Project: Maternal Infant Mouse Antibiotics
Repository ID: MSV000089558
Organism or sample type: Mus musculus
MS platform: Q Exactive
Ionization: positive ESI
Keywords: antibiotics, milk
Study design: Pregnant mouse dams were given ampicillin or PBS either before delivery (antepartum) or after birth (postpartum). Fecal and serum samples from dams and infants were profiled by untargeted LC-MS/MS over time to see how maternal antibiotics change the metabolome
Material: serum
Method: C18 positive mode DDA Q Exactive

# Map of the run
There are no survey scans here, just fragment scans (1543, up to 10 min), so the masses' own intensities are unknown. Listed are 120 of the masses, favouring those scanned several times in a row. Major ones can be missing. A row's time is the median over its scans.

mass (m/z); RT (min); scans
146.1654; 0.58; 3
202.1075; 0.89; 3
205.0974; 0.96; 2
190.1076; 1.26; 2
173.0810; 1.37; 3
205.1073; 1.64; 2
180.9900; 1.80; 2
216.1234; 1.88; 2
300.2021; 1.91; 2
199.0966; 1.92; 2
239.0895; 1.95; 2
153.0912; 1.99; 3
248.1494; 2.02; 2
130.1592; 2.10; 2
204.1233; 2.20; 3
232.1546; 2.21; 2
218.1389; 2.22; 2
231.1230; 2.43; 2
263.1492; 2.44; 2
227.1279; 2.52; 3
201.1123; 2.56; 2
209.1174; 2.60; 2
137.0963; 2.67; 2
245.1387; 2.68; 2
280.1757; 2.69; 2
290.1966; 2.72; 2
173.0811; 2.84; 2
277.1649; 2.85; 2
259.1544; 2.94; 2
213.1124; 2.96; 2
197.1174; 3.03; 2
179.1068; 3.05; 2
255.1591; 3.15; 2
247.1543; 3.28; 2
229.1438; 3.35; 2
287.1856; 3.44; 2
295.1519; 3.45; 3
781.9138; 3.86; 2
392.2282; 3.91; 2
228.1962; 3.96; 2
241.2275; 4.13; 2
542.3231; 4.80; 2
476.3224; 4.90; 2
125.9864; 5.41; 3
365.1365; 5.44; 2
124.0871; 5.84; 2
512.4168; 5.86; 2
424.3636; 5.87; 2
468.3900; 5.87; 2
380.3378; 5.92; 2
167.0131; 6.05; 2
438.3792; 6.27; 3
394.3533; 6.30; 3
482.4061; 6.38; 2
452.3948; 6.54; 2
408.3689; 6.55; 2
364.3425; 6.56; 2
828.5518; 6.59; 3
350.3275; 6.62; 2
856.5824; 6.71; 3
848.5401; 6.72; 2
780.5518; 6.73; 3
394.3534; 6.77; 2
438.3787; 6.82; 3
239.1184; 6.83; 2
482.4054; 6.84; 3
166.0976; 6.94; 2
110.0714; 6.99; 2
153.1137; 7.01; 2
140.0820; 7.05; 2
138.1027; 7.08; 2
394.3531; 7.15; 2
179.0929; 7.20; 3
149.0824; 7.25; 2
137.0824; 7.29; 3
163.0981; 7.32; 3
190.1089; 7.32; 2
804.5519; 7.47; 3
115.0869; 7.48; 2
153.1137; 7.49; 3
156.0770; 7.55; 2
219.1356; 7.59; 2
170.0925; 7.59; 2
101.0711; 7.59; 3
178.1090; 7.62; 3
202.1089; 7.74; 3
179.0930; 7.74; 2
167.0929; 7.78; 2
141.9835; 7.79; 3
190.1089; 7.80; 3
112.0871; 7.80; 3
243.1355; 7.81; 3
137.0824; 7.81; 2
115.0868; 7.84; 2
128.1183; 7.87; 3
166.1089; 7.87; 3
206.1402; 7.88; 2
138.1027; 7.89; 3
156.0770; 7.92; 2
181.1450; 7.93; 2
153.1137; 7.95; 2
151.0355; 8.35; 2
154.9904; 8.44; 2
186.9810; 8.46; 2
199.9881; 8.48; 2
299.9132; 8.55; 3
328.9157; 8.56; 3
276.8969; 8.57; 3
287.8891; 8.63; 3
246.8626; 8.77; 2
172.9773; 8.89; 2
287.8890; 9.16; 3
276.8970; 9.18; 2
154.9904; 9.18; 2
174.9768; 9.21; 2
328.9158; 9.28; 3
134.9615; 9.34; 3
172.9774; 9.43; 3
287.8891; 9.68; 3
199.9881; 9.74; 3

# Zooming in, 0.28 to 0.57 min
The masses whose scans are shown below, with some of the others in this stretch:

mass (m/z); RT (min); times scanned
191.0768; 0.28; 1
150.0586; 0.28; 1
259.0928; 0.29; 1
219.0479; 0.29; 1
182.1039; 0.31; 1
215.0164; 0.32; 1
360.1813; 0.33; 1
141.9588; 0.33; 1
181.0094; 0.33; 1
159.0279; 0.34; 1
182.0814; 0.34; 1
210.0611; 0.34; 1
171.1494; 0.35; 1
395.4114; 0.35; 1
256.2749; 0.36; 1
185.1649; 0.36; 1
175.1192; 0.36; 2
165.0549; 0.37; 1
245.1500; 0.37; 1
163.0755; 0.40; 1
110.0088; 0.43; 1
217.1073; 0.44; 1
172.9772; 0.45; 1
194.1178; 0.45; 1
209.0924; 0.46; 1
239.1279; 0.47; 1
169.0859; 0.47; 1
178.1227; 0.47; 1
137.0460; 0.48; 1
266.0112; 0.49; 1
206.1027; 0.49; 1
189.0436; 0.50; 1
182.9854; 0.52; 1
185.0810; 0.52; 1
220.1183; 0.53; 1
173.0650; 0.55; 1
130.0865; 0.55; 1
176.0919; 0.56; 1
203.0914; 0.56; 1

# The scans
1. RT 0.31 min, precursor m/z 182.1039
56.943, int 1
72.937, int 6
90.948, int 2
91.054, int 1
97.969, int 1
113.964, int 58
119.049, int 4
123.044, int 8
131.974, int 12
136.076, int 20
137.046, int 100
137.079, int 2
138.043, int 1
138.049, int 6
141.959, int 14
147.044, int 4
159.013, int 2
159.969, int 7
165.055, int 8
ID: Neutral losses: C2H7N to 137.046. By mass alone: 137.046 C5H5N4O+, 136.076 C8H10NO+, 123.044 C7H7O2+. Often a marker: 136.076 (tyrosine immonium); isomers are possible.

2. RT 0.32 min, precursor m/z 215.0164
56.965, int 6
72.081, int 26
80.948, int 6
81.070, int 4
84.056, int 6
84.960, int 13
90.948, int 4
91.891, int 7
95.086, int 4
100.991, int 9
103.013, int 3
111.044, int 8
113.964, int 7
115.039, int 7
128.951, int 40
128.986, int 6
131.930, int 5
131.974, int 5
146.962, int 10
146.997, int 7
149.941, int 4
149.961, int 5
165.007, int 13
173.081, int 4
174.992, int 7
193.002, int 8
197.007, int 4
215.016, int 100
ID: Tentative composition C6H8NaO7+. A better scan would help confirm this.

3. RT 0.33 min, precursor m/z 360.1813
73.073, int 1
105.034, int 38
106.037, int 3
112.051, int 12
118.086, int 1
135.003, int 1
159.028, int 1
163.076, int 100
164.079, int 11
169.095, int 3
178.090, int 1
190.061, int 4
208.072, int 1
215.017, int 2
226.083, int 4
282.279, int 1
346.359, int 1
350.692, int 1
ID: Tentatively Di(propylene glycol) dibenzoate, CC(COCC(C)OC(=O)c1ccccc1)OC(=O)c1ccccc1 or a related isomer (C20H22O5, [M+NH4]+). A better scan would help confirm this.
Structure candidates for C20H22O5 [M+NH4]+, most likely first: Di(propylene glycol) dibenzoate, CC(COCC(C)OC(=O)c1ccccc1)OC(=O)c1ccccc1 (0.29); 2-(2-benzoyloxypropoxy)propyl benzoate, CC(COC(=O)c1ccccc1)OCC(C)OC(=O)c1ccccc1 (0.15); 2-(1-benzoyloxypropan-2-yloxy)propyl benzoate, CC(COC(=O)c1ccccc1)OC(C)COC(=O)c1ccccc1 (0.08); 3-(3-benzoyloxypropoxy)propyl benzoate, O=C(OCCCOCCCOC(=O)c1ccccc1)c1ccccc1 (0.04); not listed (0.44)
Assigned peaks: 105.034: C7H5O+; 163.076: C10H11O2+

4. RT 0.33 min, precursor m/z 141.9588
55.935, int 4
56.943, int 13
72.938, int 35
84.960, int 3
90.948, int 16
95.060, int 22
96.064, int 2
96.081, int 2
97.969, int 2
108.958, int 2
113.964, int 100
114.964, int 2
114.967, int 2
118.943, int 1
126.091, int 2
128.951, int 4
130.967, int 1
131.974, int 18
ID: Likely inorganic or metal-containing ion.

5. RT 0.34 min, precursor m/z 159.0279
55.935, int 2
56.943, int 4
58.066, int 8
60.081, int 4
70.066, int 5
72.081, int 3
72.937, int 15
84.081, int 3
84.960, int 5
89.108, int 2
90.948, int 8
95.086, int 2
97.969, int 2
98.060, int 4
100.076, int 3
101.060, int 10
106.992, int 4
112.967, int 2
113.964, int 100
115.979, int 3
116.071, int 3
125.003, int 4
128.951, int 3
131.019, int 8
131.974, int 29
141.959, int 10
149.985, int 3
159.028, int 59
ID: Likely inorganic or metal-containing ion.

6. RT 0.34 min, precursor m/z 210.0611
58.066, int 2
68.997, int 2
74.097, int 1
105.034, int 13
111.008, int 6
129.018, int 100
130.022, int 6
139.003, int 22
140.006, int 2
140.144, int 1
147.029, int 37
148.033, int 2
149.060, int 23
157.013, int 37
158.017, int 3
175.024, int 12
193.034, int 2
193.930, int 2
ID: Neutral formula C6H8O7 ([M+NH4]+); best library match Citric acid, SMILES O=C(O)CC(O)(CC(=O)O)C(=O)O.
Assigned peaks: 68.997: C3HO2+; 111.008: C5H3O3+; 129.018: C5H5O4+; 147.029: C5H7O5+ (loss of CH5NO2); 157.013: C6H5O5+ (loss of 2 H2O + NH3); 175.024: C6H7O6+ (loss of H2O + NH3); 193.034: C6H9O7+ (loss of NH3)

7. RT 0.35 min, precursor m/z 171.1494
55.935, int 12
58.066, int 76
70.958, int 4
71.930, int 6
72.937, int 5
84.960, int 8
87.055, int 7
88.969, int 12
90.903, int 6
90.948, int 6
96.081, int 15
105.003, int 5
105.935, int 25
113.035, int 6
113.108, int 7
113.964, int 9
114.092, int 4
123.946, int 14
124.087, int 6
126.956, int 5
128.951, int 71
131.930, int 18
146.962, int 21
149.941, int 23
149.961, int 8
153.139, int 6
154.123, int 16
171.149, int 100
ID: Composition C9H19N2O+; not identified further. A better scan would help confirm this.

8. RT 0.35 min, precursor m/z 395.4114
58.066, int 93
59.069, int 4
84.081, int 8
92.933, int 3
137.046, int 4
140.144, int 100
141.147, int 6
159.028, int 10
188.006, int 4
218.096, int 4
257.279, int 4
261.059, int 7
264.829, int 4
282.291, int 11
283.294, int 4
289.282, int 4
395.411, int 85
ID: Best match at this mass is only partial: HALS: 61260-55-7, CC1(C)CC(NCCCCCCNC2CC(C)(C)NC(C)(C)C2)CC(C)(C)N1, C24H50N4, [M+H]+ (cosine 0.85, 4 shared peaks). Formula candidates: C24H51N4+ 0.24. By mass alone: 140.144 C9H18N+, 84.081 C5H10N+, 58.066 C3H8N+.

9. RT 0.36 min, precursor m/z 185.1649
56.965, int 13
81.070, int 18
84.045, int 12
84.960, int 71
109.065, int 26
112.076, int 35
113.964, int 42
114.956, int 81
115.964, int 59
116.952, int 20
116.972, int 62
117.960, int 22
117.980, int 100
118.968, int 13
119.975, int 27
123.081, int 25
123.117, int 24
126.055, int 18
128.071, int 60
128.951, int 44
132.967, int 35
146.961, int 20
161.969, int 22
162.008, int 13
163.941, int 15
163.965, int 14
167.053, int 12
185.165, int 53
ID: Composition C10H21N2O+; not identified further. A better scan would help confirm this. Much of the strong signal is not assigned to this ion.

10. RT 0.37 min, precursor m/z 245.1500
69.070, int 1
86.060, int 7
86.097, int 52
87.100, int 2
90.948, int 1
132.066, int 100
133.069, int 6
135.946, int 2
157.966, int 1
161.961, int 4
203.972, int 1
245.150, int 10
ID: [M+H]+ of C11H20N2O4; probably CC(C)CC(N)C(=O)N1CC(O)CC1C(=O)O or a near isomer. Class: Carboxylic acids and derivatives.
Assigned peaks: 86.060: C4H8NO+; 86.097: C5H12N+; 132.066: C5H10NO3+; 245.150: precursor

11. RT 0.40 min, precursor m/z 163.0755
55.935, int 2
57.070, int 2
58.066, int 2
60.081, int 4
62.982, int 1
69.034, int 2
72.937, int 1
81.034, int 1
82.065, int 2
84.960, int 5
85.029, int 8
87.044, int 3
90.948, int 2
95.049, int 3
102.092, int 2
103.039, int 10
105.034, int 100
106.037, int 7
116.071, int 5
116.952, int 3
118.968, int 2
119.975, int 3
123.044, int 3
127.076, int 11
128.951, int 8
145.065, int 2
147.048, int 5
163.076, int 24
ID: Tentatively Benzoylacetone, CC(=O)CC(=O)c1ccccc1 or a related isomer (C10H10O2, [M+H]+).
Structure candidates for C10H10O2 [M+H]+, most likely first: Benzoylacetone, CC(=O)CC(=O)c1ccccc1 (0.44); not listed (0.56)
Assigned peaks: 85.029: C4H5O2+ (loss of C6H6); 105.034: C7H5O+ (loss of C3H6O); 163.076: precursor

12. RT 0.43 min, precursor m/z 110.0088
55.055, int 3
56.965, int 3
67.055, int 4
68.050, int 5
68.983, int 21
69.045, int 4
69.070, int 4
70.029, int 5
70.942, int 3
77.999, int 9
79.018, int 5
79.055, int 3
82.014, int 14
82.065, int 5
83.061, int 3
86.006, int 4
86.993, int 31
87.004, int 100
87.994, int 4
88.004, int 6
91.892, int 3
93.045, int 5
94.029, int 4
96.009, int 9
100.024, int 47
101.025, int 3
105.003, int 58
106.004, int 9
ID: Probably not a sample metabolite as such: magnesium adduct ion, MgC3H4NO2+.

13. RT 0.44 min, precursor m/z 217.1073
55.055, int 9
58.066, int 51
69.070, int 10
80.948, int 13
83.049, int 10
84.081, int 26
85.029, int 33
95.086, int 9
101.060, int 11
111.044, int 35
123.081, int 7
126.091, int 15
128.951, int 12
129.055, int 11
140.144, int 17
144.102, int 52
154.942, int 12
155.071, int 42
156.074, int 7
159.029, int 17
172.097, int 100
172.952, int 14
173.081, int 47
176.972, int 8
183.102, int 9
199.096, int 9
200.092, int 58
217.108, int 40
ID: By mass alone: 173.081 C8H13O4+, 172.097 C8H14NO3+, 159.029 C6H7O5+, 155.071 C8H11O3+, 144.102 C7H14NO2+, 129.055 C6H9O3+, 126.091 C7H12NO+, 123.081 C8H11O+, 111.044 C6H7O2+, 101.060 C5H9O2+, 95.086 C7H11+, 85.029 C4H5O2+, 84.081 C5H10N+, 83.049 C5H7O+, 69.070 C5H9+, 58.066 C3H8N+, 55.055 C4H7+. Often a marker: 84.081 (lysine or pipecolate immonium); isomers are possible.

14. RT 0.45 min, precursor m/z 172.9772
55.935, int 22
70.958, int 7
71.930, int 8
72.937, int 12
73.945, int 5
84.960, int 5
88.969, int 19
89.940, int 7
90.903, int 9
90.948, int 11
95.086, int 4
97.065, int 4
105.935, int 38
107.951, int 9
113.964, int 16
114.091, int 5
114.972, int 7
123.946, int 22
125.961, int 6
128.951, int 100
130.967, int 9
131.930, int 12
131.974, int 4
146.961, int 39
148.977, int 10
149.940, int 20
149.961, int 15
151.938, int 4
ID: Likely inorganic or metal-containing ion.

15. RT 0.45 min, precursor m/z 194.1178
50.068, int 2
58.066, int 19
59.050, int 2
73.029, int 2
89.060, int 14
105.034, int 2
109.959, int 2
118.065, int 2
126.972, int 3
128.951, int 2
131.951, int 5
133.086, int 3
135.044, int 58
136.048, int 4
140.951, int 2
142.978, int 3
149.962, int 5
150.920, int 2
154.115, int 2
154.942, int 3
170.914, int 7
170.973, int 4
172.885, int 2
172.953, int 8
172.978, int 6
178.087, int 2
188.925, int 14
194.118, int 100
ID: Tentative composition C11H16NO2+.
Structure candidates for C11H16NO2 [M]+, most likely first: (3-carboxyphenyl)methyl-trimethylazanium, C[N+](C)(C)Cc1cccc(C(=O)O)c1 (0.36); (4-carboxyphenyl)methyl-trimethylazanium, C[N+](C)(C)Cc1ccc(C(=O)O)cc1 (0.05); not listed (0.59)
Assigned peaks: 58.066: C3H8N+; 135.044: C8H7O2+ (loss of C3H9N); 178.087: C10H12NO2+ (loss of CH4); 194.118: precursor

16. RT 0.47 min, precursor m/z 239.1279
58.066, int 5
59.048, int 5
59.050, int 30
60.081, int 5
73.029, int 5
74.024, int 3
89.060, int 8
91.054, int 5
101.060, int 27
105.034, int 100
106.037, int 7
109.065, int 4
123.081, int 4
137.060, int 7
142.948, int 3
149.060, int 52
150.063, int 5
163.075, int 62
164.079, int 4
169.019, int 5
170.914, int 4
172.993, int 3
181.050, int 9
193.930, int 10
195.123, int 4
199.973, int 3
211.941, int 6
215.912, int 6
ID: Tentative composition C13H19O4+.
Assigned peaks: 59.048: C3H7O+; 59.050: C3H7O+; 73.029: C3H5O2+; 89.060: C4H9O2+; 91.054: C7H7+; 101.060: C5H9O2+; 105.034: C7H5O+; 109.065: C7H9O+; 137.060: C8H9O2+; 149.060: C9H9O2+ (loss of C4H10O2); 163.075: C10H11O2+ (loss of C3H8O2); 181.050: C9H9O4+ (loss of C4H10)

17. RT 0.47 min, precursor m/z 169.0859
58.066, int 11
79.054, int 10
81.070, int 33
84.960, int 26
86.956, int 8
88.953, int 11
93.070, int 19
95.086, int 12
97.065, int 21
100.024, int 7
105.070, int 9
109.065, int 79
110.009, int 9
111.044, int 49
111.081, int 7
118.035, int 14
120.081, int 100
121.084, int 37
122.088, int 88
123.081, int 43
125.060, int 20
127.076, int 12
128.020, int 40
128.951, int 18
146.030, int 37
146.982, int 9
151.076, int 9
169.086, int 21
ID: Neutral losses: C2H2O to 127.076, CH2O2 to 123.081, C2H4O2 to 109.065, C2H2O3 to 95.086. By mass alone: 151.076 C9H11O2+, 127.076 C7H11O2+, 125.060 C7H9O2+, 123.081 C8H11O+, 120.081 C8H10N+, 111.081 C7H11O+, 111.044 C6H7O2+, 109.065 C7H9O+, 105.070 C8H9+, 97.065 C6H9O+, 95.086 C7H11+, 93.070 C7H9+, 81.070 C6H9+, 79.054 C6H7+, 58.066 C3H8N+. Often a marker: 120.081 (phenylalanine immonium); isomers are possible.

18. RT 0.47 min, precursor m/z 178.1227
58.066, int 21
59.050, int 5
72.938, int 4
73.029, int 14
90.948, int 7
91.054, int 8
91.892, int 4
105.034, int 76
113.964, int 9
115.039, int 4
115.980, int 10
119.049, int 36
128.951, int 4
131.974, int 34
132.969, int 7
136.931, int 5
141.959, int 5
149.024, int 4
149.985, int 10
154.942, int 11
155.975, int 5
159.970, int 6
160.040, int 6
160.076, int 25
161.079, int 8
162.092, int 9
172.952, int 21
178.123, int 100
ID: Tentative composition C11H16NO+.
Structure candidates for C11H16NO [M]+, most likely first: trimethyl(phenacyl)azanium, C[N+](C)(C)CC(=O)c1ccccc1 (0.10); not listed (0.90)
Assigned peaks: 58.066: C3H8N+; 59.050: C3H7O+; 91.054: C7H7+ (loss of C4H9NO); 105.034: C7H5O+ (loss of C4H11N); 119.049: C8H7O+ (loss of C3H9N); 162.092: C10H12NO+ (loss of CH4); 178.123: precursor

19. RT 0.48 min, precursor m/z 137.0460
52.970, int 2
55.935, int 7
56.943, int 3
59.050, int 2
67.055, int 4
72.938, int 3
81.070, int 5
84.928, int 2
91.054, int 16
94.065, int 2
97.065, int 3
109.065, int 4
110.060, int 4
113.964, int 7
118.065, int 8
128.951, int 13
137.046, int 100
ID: Tentative composition C5H5N4O+. A better scan would help confirm this.

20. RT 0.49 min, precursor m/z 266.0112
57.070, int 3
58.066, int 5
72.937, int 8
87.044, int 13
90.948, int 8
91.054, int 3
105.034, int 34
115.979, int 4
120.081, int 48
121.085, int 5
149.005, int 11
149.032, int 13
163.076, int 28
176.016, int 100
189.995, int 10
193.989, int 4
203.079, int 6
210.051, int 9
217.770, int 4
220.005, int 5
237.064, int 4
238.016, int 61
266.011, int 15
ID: Probably not a sample metabolite as such: iron adduct ion, FeC10H12NO4+.

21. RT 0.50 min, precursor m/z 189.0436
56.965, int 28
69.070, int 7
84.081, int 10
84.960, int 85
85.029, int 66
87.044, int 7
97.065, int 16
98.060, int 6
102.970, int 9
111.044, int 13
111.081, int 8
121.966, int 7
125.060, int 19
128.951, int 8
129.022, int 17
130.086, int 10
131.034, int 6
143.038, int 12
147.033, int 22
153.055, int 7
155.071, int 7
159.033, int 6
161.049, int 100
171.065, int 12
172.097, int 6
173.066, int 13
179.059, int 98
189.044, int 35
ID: Probably not a sample metabolite as such: calcium adduct ion, CaC6H13O4+.

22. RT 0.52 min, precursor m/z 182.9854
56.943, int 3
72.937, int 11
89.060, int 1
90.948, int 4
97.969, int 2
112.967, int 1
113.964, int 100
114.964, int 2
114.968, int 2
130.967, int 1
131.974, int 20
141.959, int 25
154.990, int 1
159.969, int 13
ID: Likely inorganic or metal-containing ion.

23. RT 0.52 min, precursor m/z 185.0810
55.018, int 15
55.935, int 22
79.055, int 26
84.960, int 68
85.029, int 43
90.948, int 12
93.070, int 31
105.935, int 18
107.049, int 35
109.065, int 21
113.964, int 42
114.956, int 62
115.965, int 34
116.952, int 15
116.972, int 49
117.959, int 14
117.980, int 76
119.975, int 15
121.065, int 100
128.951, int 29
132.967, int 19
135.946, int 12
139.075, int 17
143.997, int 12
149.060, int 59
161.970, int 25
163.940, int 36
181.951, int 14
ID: Tentative composition C9H13O4+. May be an in-source fragment. Much of the strong signal is not assigned to this ion.

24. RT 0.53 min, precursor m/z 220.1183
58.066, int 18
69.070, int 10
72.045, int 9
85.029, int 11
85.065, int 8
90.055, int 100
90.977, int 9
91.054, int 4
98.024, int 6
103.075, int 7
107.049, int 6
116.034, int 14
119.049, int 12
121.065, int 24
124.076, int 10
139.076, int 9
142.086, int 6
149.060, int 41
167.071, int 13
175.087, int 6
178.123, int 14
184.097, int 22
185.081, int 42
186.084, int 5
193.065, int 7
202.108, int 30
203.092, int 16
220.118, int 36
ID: [M+H]+ of C9H17NO5; best candidate, uncertain: pantothenic acid, CC(C)(CO)C(O)C(=O)NCCC(=O)O.
Structure candidates for C9H17NO5 [M+H]+, most likely first: pantothenic acid, CC(C)(CO)C(O)C(=O)NCCC(=O)O (0.59); CC(C)(CO)C(O)C(=O)OCCC(N)=O (0.05); not listed (0.36)
Assigned peaks: 58.066: C3H8N+; 69.070: C5H9+; 72.045: C3H6NO+; 85.029: C4H5O2+; 85.065: C5H9O+; 90.055: C3H8NO2+; 91.054: C7H7+; 98.024: C4H4NO2+; 103.075: C5H11O2+; 107.049: C7H7O+; 116.034: C4H6NO3+; 119.049: C8H7O+; 121.065: C8H9O+; 124.076: C7H10NO+; 139.076: C8H11O2+; 142.086: C7H12NO2+ (loss of C2H6O3); 149.060: C9H9O2+; 167.071: C9H11O3+ (loss of 2 H2O + NH3); 184.097: C9H14NO3+ (loss of 2 H2O); 185.081: C9H13O4+ (loss of H2O + NH3); 202.108: C9H16NO4+ (loss of H2O); 203.092: C9H15O5+ (loss of NH3); 220.118: precursor

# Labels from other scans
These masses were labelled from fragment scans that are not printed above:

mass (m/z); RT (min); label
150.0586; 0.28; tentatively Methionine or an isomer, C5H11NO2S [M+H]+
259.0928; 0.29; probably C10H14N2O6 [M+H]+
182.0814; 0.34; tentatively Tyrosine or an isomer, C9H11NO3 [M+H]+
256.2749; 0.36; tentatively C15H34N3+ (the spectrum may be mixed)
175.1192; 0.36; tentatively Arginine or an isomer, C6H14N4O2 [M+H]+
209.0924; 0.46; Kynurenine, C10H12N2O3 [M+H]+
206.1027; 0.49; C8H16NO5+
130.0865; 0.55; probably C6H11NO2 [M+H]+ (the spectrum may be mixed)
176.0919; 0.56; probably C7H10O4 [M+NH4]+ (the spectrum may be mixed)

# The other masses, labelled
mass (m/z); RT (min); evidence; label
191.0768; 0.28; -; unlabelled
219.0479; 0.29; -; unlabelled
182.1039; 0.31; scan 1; unlabelled
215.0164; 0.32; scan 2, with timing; probably [M+Na]+ of the molecule that gives 210.0611 (putatively Citric acid)
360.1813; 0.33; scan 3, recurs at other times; tentatively Di(propylene glycol) dibenzoate or an isomer, C20H22O5 [M+NH4]+, usually a lab contaminant (perhaps background, or a peak's tail)
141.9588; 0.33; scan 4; probably an inorganic or metal-containing ion
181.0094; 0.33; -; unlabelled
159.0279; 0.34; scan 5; probably an inorganic or metal-containing ion
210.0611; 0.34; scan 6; putatively Citric acid, C6H8O7 [M+NH4]+
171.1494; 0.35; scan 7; probably C9H19N2O+
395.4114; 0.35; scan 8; unlabelled
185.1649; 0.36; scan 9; probably C10H21N2O+ (the spectrum may be mixed)
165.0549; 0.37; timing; probably [M+H-NH3]+ of the molecule that gives 182.0814 (tentatively Tyrosine or an isomer)
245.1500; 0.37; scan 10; likely CC(C)CC(N)C(=O)N1CC(O)CC1C(=O)O or an isomer, C11H20N2O4 [M+H]+
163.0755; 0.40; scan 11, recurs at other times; tentatively Benzoylacetone or an isomer, C10H10O2 [M+H]+ (perhaps background, or a peak's tail)
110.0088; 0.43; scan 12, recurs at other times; probably a magnesium adduct ion (perhaps background, or a peak's tail)
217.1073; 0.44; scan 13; unlabelled
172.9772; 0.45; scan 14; probably an inorganic or metal-containing ion
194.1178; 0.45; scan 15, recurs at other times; tentatively C11H16NO2+ (perhaps background, or a peak's tail)
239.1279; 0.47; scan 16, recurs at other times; tentatively C13H19O4+ (perhaps background, or a peak's tail)
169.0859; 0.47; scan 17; unlabelled
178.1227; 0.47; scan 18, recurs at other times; tentatively C11H16NO+ (perhaps background, or a peak's tail)
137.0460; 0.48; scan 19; tentatively C5H5N4O+
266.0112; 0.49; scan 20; probably an iron adduct ion
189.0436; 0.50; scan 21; probably a calcium adduct ion
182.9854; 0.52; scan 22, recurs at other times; probably an inorganic or metal-containing ion (perhaps background, or a peak's tail)
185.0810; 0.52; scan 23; tentatively C9H13O4+ (the spectrum may be mixed)
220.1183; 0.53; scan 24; tentatively pantothenic acid, C9H17NO5 [M+H]+
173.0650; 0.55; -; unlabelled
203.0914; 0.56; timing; probably [M+H-NH3]+ of the molecule that gives 220.1183 (tentatively pantothenic acid)

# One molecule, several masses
- At 0.34 min, 2 masses probably come from one molecule, tentatively Tyrosine or an isomer (C9H11NO3): 182.0814 [M+H]+ and 165.0549 [M+H-NH3]+.
- At 0.34 min, 2 masses probably come from one molecule, putatively Citric acid (C6H8O7): 210.0611 [M+NH4]+ and 215.0164 [M+Na]+.
- At 0.53 min, 2 masses probably come from one molecule, tentatively pantothenic acid (C9H17NO5): 220.1183 [M+H]+ and 203.0914 [M+H-NH3]+.